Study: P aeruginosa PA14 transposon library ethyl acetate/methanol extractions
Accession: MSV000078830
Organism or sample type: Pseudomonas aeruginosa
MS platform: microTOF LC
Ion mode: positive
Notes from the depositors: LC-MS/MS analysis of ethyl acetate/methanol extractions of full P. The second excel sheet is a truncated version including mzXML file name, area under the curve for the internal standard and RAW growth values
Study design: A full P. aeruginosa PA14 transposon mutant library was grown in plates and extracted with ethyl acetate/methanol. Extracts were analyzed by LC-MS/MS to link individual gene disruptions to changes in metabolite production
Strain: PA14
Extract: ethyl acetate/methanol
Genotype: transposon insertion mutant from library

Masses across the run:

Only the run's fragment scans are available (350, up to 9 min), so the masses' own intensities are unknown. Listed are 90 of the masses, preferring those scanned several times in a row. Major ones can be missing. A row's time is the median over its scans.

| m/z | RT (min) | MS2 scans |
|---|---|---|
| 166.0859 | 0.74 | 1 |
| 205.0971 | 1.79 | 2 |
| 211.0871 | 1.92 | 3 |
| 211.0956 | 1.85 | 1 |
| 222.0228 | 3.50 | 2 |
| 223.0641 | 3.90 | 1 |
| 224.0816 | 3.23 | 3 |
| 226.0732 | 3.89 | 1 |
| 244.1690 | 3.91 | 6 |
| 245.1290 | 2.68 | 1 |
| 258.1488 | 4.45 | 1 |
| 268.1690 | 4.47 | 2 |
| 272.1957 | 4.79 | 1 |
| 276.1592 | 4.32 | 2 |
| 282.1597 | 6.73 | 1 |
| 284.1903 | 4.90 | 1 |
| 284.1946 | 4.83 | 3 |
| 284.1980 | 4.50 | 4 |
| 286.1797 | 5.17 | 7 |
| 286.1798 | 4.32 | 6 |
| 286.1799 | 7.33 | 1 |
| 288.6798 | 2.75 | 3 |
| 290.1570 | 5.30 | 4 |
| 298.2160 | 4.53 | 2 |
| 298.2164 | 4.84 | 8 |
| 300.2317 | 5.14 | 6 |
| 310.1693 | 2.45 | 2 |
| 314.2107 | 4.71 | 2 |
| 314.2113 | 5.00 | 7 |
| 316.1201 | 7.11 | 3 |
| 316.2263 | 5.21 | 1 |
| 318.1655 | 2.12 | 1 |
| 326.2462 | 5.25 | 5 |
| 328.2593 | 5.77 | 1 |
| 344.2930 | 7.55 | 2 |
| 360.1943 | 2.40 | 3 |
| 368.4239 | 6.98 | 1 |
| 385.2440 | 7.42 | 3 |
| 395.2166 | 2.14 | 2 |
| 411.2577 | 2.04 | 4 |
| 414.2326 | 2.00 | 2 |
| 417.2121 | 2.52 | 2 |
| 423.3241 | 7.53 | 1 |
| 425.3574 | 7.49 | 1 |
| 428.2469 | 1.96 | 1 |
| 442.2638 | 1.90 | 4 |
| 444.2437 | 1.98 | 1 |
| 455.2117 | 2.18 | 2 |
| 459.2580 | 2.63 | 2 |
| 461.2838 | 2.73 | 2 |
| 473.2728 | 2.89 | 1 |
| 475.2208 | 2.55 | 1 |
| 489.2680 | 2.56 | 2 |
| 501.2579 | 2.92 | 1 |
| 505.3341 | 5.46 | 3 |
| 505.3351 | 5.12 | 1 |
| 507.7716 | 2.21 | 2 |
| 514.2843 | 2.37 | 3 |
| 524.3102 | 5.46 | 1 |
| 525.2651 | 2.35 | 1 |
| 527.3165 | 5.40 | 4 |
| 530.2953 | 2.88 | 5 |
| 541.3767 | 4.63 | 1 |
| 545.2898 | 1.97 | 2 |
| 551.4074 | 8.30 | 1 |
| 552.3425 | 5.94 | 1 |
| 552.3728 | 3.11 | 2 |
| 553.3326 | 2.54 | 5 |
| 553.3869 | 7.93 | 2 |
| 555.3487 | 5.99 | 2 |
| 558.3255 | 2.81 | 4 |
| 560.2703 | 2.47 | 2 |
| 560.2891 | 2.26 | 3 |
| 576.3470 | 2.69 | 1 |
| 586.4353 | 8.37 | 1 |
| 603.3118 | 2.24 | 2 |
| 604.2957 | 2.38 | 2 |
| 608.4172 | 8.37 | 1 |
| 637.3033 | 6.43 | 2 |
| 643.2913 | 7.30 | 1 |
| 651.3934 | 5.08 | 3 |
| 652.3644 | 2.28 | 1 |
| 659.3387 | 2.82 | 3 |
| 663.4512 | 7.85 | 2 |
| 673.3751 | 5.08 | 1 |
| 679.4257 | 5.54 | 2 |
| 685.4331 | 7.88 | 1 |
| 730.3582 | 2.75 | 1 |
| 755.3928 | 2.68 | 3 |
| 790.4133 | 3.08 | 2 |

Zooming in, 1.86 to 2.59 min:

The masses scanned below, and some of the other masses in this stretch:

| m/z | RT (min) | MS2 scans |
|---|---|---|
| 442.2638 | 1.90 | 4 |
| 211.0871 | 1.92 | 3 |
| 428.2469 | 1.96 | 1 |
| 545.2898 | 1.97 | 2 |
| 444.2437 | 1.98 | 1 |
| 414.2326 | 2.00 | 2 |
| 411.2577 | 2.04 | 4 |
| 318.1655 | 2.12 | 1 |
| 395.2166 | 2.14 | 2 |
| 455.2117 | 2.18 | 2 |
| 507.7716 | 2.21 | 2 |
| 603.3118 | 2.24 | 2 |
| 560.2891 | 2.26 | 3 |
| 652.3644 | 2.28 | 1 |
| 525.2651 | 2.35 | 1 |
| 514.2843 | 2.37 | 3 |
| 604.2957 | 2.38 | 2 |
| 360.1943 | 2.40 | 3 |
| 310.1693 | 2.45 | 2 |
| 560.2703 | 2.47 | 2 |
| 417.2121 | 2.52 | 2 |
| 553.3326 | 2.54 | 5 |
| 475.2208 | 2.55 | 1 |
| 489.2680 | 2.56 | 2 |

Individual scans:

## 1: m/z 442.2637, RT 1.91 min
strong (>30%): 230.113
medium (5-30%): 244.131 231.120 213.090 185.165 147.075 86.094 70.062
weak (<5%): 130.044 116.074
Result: Ion C20H36N5O6+, likely [M+H]+ of C20H35N5O6; structure open.
Candidates for C20H35N5O6 [M+H]+, with the chance of each: CCC(C)C(N)C(=O)NC(C(=O)N1CCCC1C(=O)NC(CC(N)=O)C(=O)O)C(C)C (in silico) 10%; CC(C)CC(N)C(=O)NC(C(=O)N1CCCC1C(=O)NC(CC(N)=O)C(=O)O)C(C)C (in silico) 5%; other 85%
Peaks: 244.131 C10H18N3O4+; 230.113 C9H16N3O4+; 213.090 C14H13O2+; 185.165 C10H21N2O+

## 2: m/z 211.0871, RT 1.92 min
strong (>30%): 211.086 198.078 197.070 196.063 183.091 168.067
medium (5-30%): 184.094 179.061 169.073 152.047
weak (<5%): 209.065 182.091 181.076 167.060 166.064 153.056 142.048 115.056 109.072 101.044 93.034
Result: [M+H]+ of C13H10N2O; best candidate, uncertain: Pyocyanin, C[n+]1c2ccccc2nc2c([O-])cccc21.
Candidates, with the chance of each: Pyocyanin, C[n+]1c2ccccc2nc2c([O-])cccc21 as [M+H]+ 52%; C[n+]1c2ccccc2nc2cc(O)ccc21 as [M]+ 5%; other 43%
Peaks: 211.086 C13H11N2O+ precursor; 197.070 C12H9N2O+; 183.091 C12H11N2+; 179.061 C12H7N2+; 166.064 C12H8N+; 93.034 C6H5O+

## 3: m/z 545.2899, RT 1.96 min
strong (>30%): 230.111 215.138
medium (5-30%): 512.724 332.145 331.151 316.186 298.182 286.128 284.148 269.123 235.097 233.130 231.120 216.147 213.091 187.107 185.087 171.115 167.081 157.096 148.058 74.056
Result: Best ion formula, uncertain: C23H41N6O9+. A better scan would help confirm this.
Candidates for C23H40N6O9 [M+H]+, with the chance of each: CC(C)C(NC(=O)C1CCCN1C(=O)C(NC(=O)C(CCC(N)=O)NC(=O)C(N)C(C)O)C(C)O)C(=O)O (in silico) 10%; other 90%
Peaks: 332.145 C13H22N3O7+; 331.151 C14H23N2O7+; 298.182 C19H24NO2+; 215.138 C10H19N2O3+; 187.107 C8H15N2O3+; 167.081 C8H11N2O2+

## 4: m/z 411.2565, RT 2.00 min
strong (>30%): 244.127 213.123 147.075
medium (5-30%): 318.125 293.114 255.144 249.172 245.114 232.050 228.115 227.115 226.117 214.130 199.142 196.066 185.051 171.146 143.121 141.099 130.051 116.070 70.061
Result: Ion C20H35N4O5+, likely [M+H]+ of C20H34N4O5; structure open.
Candidates for C20H34N4O5 [M+H]+, with the chance of each: CC(C)C(N)C(=O)NC(C(=O)N1CCCC1C(=O)N1CCCC1C(=O)O)C(C)C 15%; other 85%
Peaks: 255.144 C11H19N4O3+; 245.114 C10H17N2O5+; 244.127 C10H18N3O4+; 227.115 C9H15N4O3+; 226.117 C10H16N3O3+; 213.123 C10H17N2O3+; 147.075 C5H11N2O3+; 130.051 C5H8NO3+; 116.070 C5H10NO2+

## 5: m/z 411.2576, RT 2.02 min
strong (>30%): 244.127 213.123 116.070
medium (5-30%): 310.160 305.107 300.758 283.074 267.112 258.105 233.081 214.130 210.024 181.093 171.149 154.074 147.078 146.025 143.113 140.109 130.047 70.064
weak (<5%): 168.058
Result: Ion C20H35N4O5+, likely [M+H]+ of C20H34N4O5; structure open.
Candidates for C20H34N4O5 [M+H]+, with the chance of each: CC(C)C(N)C(=O)NC(C(=O)N1CCCC1C(=O)N1CCCC1C(=O)O)C(C)C 15%; other 85%
Peaks: 244.127 C10H18N3O4+; 213.123 C10H17N2O3+; 181.093 C4H13N4O4+; 171.149 C9H19N2O+; 147.078 C5H11N2O3+; 116.070 C5H10NO2+; 70.064 C4H8N+

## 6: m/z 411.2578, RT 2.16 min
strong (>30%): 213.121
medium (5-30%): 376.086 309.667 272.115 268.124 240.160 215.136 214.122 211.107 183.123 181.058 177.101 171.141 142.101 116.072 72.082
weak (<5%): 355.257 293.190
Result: [M+H]+ of C20H34N4O5; a weak lead is CC(C)C(N)C(=O)NC(C(=O)N1CCCC1C(=O)N1CCCC1C(=O)O)C(C)C or something close to it. A better scan would help confirm this.
Peaks: 355.257 C19H35N2O4+; 240.160 C13H22NO3+; 211.107 C10H15N2O3+; 183.123 C8H15N4O+; 177.101 C10H13N2O+; 116.072 C5H10NO2+; 72.082 C4H10N+

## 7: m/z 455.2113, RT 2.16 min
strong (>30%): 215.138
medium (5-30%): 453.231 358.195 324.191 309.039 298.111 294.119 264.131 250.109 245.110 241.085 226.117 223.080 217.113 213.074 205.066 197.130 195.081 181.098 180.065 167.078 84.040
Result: Ion C20H31N4O8+, likely [M+H]+ of C20H30N4O8; structure open. Class: Polypeptides. A better scan would help confirm this.
Candidates for C20H30N4O8 [M+H]+, with the chance of each: CC(C)C(NC(=O)C1CCCN1C(=O)C(CCC(=O)O)NC(=O)C1CCC(=O)N1)C(=O)O (in silico) 20%; other 80%
Peaks: 358.195 C16H28N3O6+; 324.191 C16H26N3O4+; 294.119 C11H20NO8+; 250.109 C13H16NO4+; 241.085 C15H13O3+; 226.117 C10H16N3O3+; 215.138 C10H19N2O3+; 205.066 C15H9O+; 197.130 C10H17N2O2+; 195.081 C14H11O+; 181.098 C9H13N2O2+; 180.065 C9H10NO3+

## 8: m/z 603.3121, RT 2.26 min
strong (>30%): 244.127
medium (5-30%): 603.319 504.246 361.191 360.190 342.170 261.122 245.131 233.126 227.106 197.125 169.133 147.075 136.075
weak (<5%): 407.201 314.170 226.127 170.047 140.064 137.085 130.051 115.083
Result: [M+H]+ of C29H42N6O8; a weak lead is CC(C)C(N)C(=O)N1CCCC1C(=O)NC(Cc1ccc(O)cc1)C(=O)N1CCCC1C(=O)NC(CCC(N)=O)C(=O)O or something close to it. A better scan would help confirm this.
Peaks: 603.319 C29H43N6O8+ precursor; 504.246 C24H34N5O7+; 342.170 C20H24NO4+; 197.125 C5H17N4O4+; 169.133 C9H17N2O+; 136.075 C8H10NO+; 130.051 C5H8NO3+

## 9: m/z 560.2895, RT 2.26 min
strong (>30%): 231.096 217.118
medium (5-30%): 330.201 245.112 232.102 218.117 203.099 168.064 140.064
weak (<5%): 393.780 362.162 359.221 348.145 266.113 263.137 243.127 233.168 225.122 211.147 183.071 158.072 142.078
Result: Ion C24H42N5O10+, likely [M+H]+ of C24H41N5O10; structure open.
Candidates for C24H41N5O10 [M+H]+, with the chance of each: CCC(C)C(NC(=O)C(CCC(=O)O)NC(=O)C(N)C(C)O)C(=O)N1CCCC1C(=O)NC(C(=O)O)C(C)O (in silico) 10%; CC(C)CC(NC(=O)C(CCC(=O)O)NC(=O)C(N)C(C)O)C(=O)N1CCCC1C(=O)NC(C(=O)O)C(C)O (in silico) 5%; other 85%
Peaks: 245.112 C10H17N2O5+; 243.127 C13H15N4O+; 232.102 C7H14N5O4+; 218.117 C13H16NO2+; 217.118 C9H17N2O4+; 168.064 C8H10NO3+

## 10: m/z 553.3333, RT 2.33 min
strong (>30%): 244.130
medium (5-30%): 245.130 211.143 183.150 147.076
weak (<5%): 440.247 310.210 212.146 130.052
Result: [M+H]+ of C26H44N6O7; a weak lead is CC(C)CC(N)C(=O)N1CCCC1C(=O)NC(C(=O)N1CCCC1C(=O)NC(CCC(N)=O)C(=O)O)C(C)C or something close to it.
Peaks: 440.247 C20H34N5O6+; 211.143 C11H19N2O2+; 183.150 C10H19N2O+; 147.076 C5H11N2O3+

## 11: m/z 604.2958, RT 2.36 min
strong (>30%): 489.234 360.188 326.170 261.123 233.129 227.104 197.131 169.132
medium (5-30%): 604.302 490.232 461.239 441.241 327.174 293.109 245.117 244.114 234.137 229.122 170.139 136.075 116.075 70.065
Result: Likely beta-casochemotide-1, CC(C)C(NC(=O)C1CCCN1C(=O)C(N)Cc1ccc(O)cc1)C(=O)NC(CCC(=O)O)C(=O)N1CCCC1C(=O)O or a close isomer (C29H41N5O9, [M+H]+). Class: Polypeptides.
Peaks: 604.302 C29H42N5O9+ precursor; 489.234 C24H33N4O7+; 441.241 C25H33N2O5+; 261.123 C14H17N2O3+; 245.117 C15H17O3+; 234.137 C11H16N5O+; 233.129 C13H17N2O2+; 229.122 C15H17O2+; 227.104 C10H15N2O4+; 170.139 C7H16N5+; 136.075 C8H10NO+; 70.065 C4H8N+

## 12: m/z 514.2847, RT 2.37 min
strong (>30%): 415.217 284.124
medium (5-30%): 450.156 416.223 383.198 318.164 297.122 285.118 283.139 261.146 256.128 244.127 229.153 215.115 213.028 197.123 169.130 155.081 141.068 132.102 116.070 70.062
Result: Ion C23H40N5O8+, likely [M+H]+ of C23H39N5O8; structure open. A better scan would help confirm this.
Peaks: 416.223 C20H34NO8+; 415.217 C18H31N4O7+; 383.198 C22H27N2O4+; 297.122 C12H17N4O5+; 285.118 C11H17N4O5+; 284.124 C12H18N3O5+; 256.128 C11H18N3O4+; 229.153 C11H21N2O3+; 215.115 C8H15N4O3+; 197.123 C5H17N4O4+; 155.081 C7H11N2O2+; 141.068 C6H9N2O2+; 132.102 C6H14NO2+; 116.070 C5H10NO2+

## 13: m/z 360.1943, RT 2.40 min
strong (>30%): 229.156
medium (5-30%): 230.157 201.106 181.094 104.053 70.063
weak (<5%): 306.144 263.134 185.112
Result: Ion C16H30N3O4S+, likely [M+H]+ of C16H29N3O4S; structure open.
Candidates for C16H29N3O4S [M+H]+, with the chance of each: Met-Pro-Ile, CCC(C)C(NC(=O)C1CCCN1C(=O)C(N)CCSC)C(=O)O 26%; Met-Pro-Leu, CSCCC(N)C(=O)N1CCCC1C(=O)NC(CC(C)C)C(=O)O 21%; other 53%
Peaks: 229.156 C11H21N2O3+; 201.106 C9H17N2OS+; 104.053 C4H10NS+; 70.063 C4H8N+

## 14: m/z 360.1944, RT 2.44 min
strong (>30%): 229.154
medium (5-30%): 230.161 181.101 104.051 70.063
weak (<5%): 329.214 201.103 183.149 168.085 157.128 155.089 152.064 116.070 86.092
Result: Best ion formula, uncertain: C16H30N3O4S+. A better scan would help confirm this.
Candidates for C16H29N3O4S [M+H]+, with the chance of each: Met-Pro-Ile, CCC(C)C(NC(=O)C1CCCN1C(=O)C(N)CCSC)C(=O)O 21%; Met-Pro-Leu, CSCCC(N)C(=O)N1CCCC1C(=O)NC(CC(C)C)C(=O)O 6%; CSCCC(N)C(=O)N1CCC(C(=O)NC(C(=O)O)C(C)C)CC1 3%; other 70%
Peaks: 229.154 C11H21N2O3+; 201.103 C9H17N2OS+; 183.149 C10H19N2O+; 104.051 C7H6N+

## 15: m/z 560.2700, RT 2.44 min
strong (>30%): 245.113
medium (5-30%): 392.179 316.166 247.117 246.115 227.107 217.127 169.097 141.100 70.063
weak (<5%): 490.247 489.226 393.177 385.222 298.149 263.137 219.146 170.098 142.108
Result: Likely CC(N)C(=O)N1CCCC1C(=O)NC(Cc1ccccc1)C(=O)N1CCCC1C(=O)NC(CCC(=O)O)C(=O)O or a close isomer (C27H37N5O8, [M+H]+).
Peaks: 245.113 C10H17N2O5+; 227.107 C15H15O2+; 217.127 C8H17N4O3+; 169.097 C8H13N2O2+; 142.108 C5H12N5+

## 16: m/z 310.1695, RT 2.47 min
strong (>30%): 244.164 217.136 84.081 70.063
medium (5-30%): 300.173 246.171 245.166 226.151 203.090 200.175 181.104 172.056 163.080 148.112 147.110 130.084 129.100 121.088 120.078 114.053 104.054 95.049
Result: Best ion formula, uncertain: C19H21FN3+. A better scan would help confirm this. Some main peaks are unassigned, so the spectrum may be mixed.

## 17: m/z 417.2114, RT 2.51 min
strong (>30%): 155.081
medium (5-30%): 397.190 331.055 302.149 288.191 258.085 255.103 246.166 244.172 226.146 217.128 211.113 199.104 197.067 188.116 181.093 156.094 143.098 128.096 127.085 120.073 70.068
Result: Ion C21H29N4O5+, likely [M+H]+ of C21H28N4O5; structure open. A better scan would help confirm this.
Candidates for C21H28N4O5 [M+H]+, with the chance of each: NCC(=O)N1CCCC1C(=O)NC(Cc1ccccc1)C(=O)N1CCCC1C(=O)O (in silico) 12%; other 88%
Peaks: 302.149 C16H20N3O3+; 258.085 C13H12N3O3+; 255.103 C16H15O3+; 244.172 C16H22NO+; 217.128 C8H17N4O3+; 211.113 C15H15O+; 199.104 C4H15N4O5+; 197.067 C7H9N4O3+; 181.093 C4H13N4O4+; 155.081 C7H11N2O2+; 127.085 C6H11N2O+

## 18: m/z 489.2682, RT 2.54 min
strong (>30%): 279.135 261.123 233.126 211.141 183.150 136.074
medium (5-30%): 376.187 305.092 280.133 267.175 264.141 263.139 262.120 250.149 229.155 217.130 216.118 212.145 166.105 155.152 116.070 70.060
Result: [M+H]+ of C25H36N4O6; a weak lead is CC(C)CC(N)C(=O)N1CCCC1C(=O)NC(Cc1ccc(O)cc1)C(=O)N1CCCC1C(=O)O or something close to it.
Candidates for C25H36N4O6 [M+H]+, with the chance of each: CC(C)CC(N)C(=O)N1CCCC1C(=O)NC(Cc1ccc(O)cc1)C(=O)N1CCCC1C(=O)O 34%; CCC(C)C(N)C(=O)N1CCCC1C(=O)NC(Cc1ccc(O)cc1)C(=O)N1CCCC1C(=O)O (in silico) 6%; other 60%
Peaks: 280.133 C18H18NO2+; 267.175 C19H23O+; 263.139 C14H19N2O3+; 261.123 C14H17N2O3+; 229.155 C11H21N2O3+; 217.130 C8H17N4O3+; 211.141 C6H19N4O4+; 183.150 C10H19N2O+; 155.152 C9H19N2+; 116.070 C5H10NO2+

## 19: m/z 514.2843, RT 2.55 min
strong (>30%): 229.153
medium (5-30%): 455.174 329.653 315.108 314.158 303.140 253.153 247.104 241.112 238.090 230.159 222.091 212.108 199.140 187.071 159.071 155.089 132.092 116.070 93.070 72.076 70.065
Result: Ion C23H40N5O8+, likely [M+H]+ of C23H39N5O8; structure open. A better scan would help confirm this.
Peaks: 315.108 C14H19O8+; 247.104 C8H15N4O5+; 241.112 C6H17N4O6+; 238.090 C8H16NO7+; 229.153 C11H21N2O3+; 222.091 C15H12NO+; 212.108 C14H14NO+; 187.071 C7H11N2O4+; 116.070 C5H10NO2+; 93.070 C7H9+; 70.065 C4H8N+

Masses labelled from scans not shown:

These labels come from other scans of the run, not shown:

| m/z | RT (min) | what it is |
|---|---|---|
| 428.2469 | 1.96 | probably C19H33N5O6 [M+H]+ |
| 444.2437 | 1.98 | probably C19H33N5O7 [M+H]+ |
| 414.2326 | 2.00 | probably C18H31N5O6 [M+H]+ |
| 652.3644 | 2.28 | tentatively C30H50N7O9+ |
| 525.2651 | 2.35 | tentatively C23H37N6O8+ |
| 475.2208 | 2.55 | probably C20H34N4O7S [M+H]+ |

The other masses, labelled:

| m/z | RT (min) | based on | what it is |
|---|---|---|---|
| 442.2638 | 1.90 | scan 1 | probably C20H35N5O6 [M+H]+ |
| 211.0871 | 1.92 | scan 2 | tentatively Pyocyanin, C13H10N2O [M+H]+ |
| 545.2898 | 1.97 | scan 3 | tentatively C23H41N6O9+ |
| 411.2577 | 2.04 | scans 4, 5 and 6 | tentatively CC(C)C(N)C(=O)NC(C(=O)N1CCCC1C(=O)N1CCCC1C(=O)O)C(C)C or an isomer, C20H34N4O5 [M+H]+ |
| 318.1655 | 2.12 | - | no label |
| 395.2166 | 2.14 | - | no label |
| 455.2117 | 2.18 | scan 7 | probably C20H30N4O8 [M+H]+ |
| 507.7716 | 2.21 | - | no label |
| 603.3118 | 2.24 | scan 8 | tentatively CC(C)C(N)C(=O)N1CCCC1C(=O)NC(Cc1ccc(O)cc1)C(=O)N1CCCC1C(=O)NC(CCC(N)=O)C(=O)O or an isomer, C29H42N6O8 [M+H]+ |
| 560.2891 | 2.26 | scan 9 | probably C24H41N5O10 [M+H]+ |
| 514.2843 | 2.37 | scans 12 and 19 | probably C23H39N5O8 [M+H]+ |
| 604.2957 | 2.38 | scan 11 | likely beta-casochemotide-1 or an isomer, C29H41N5O9 [M+H]+ |
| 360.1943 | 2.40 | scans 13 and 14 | probably C16H29N3O4S [M+H]+ |
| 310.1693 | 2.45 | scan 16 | tentatively C19H21FN3+ (the spectrum may be mixed) |
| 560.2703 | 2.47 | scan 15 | likely CC(N)C(=O)N1CCCC1C(=O)NC(Cc1ccccc1)C(=O)N1CCCC1C(=O)NC(CCC(=O)O)C(=O)O or an isomer, C27H37N5O8 [M+H]+ |
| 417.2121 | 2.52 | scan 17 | probably C21H28N4O5 [M+H]+ |
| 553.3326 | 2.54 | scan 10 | tentatively CC(C)CC(N)C(=O)N1CCCC1C(=O)NC(C(=O)N1CCCC1C(=O)NC(CCC(N)=O)C(=O)O)C(C)C or an isomer, C26H44N6O7 [M+H]+ |
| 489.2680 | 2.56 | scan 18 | tentatively CC(C)CC(N)C(=O)N1CCCC1C(=O)NC(Cc1ccc(O)cc1)C(=O)N1CCCC1C(=O)O or an isomer, C25H36N4O6 [M+H]+ |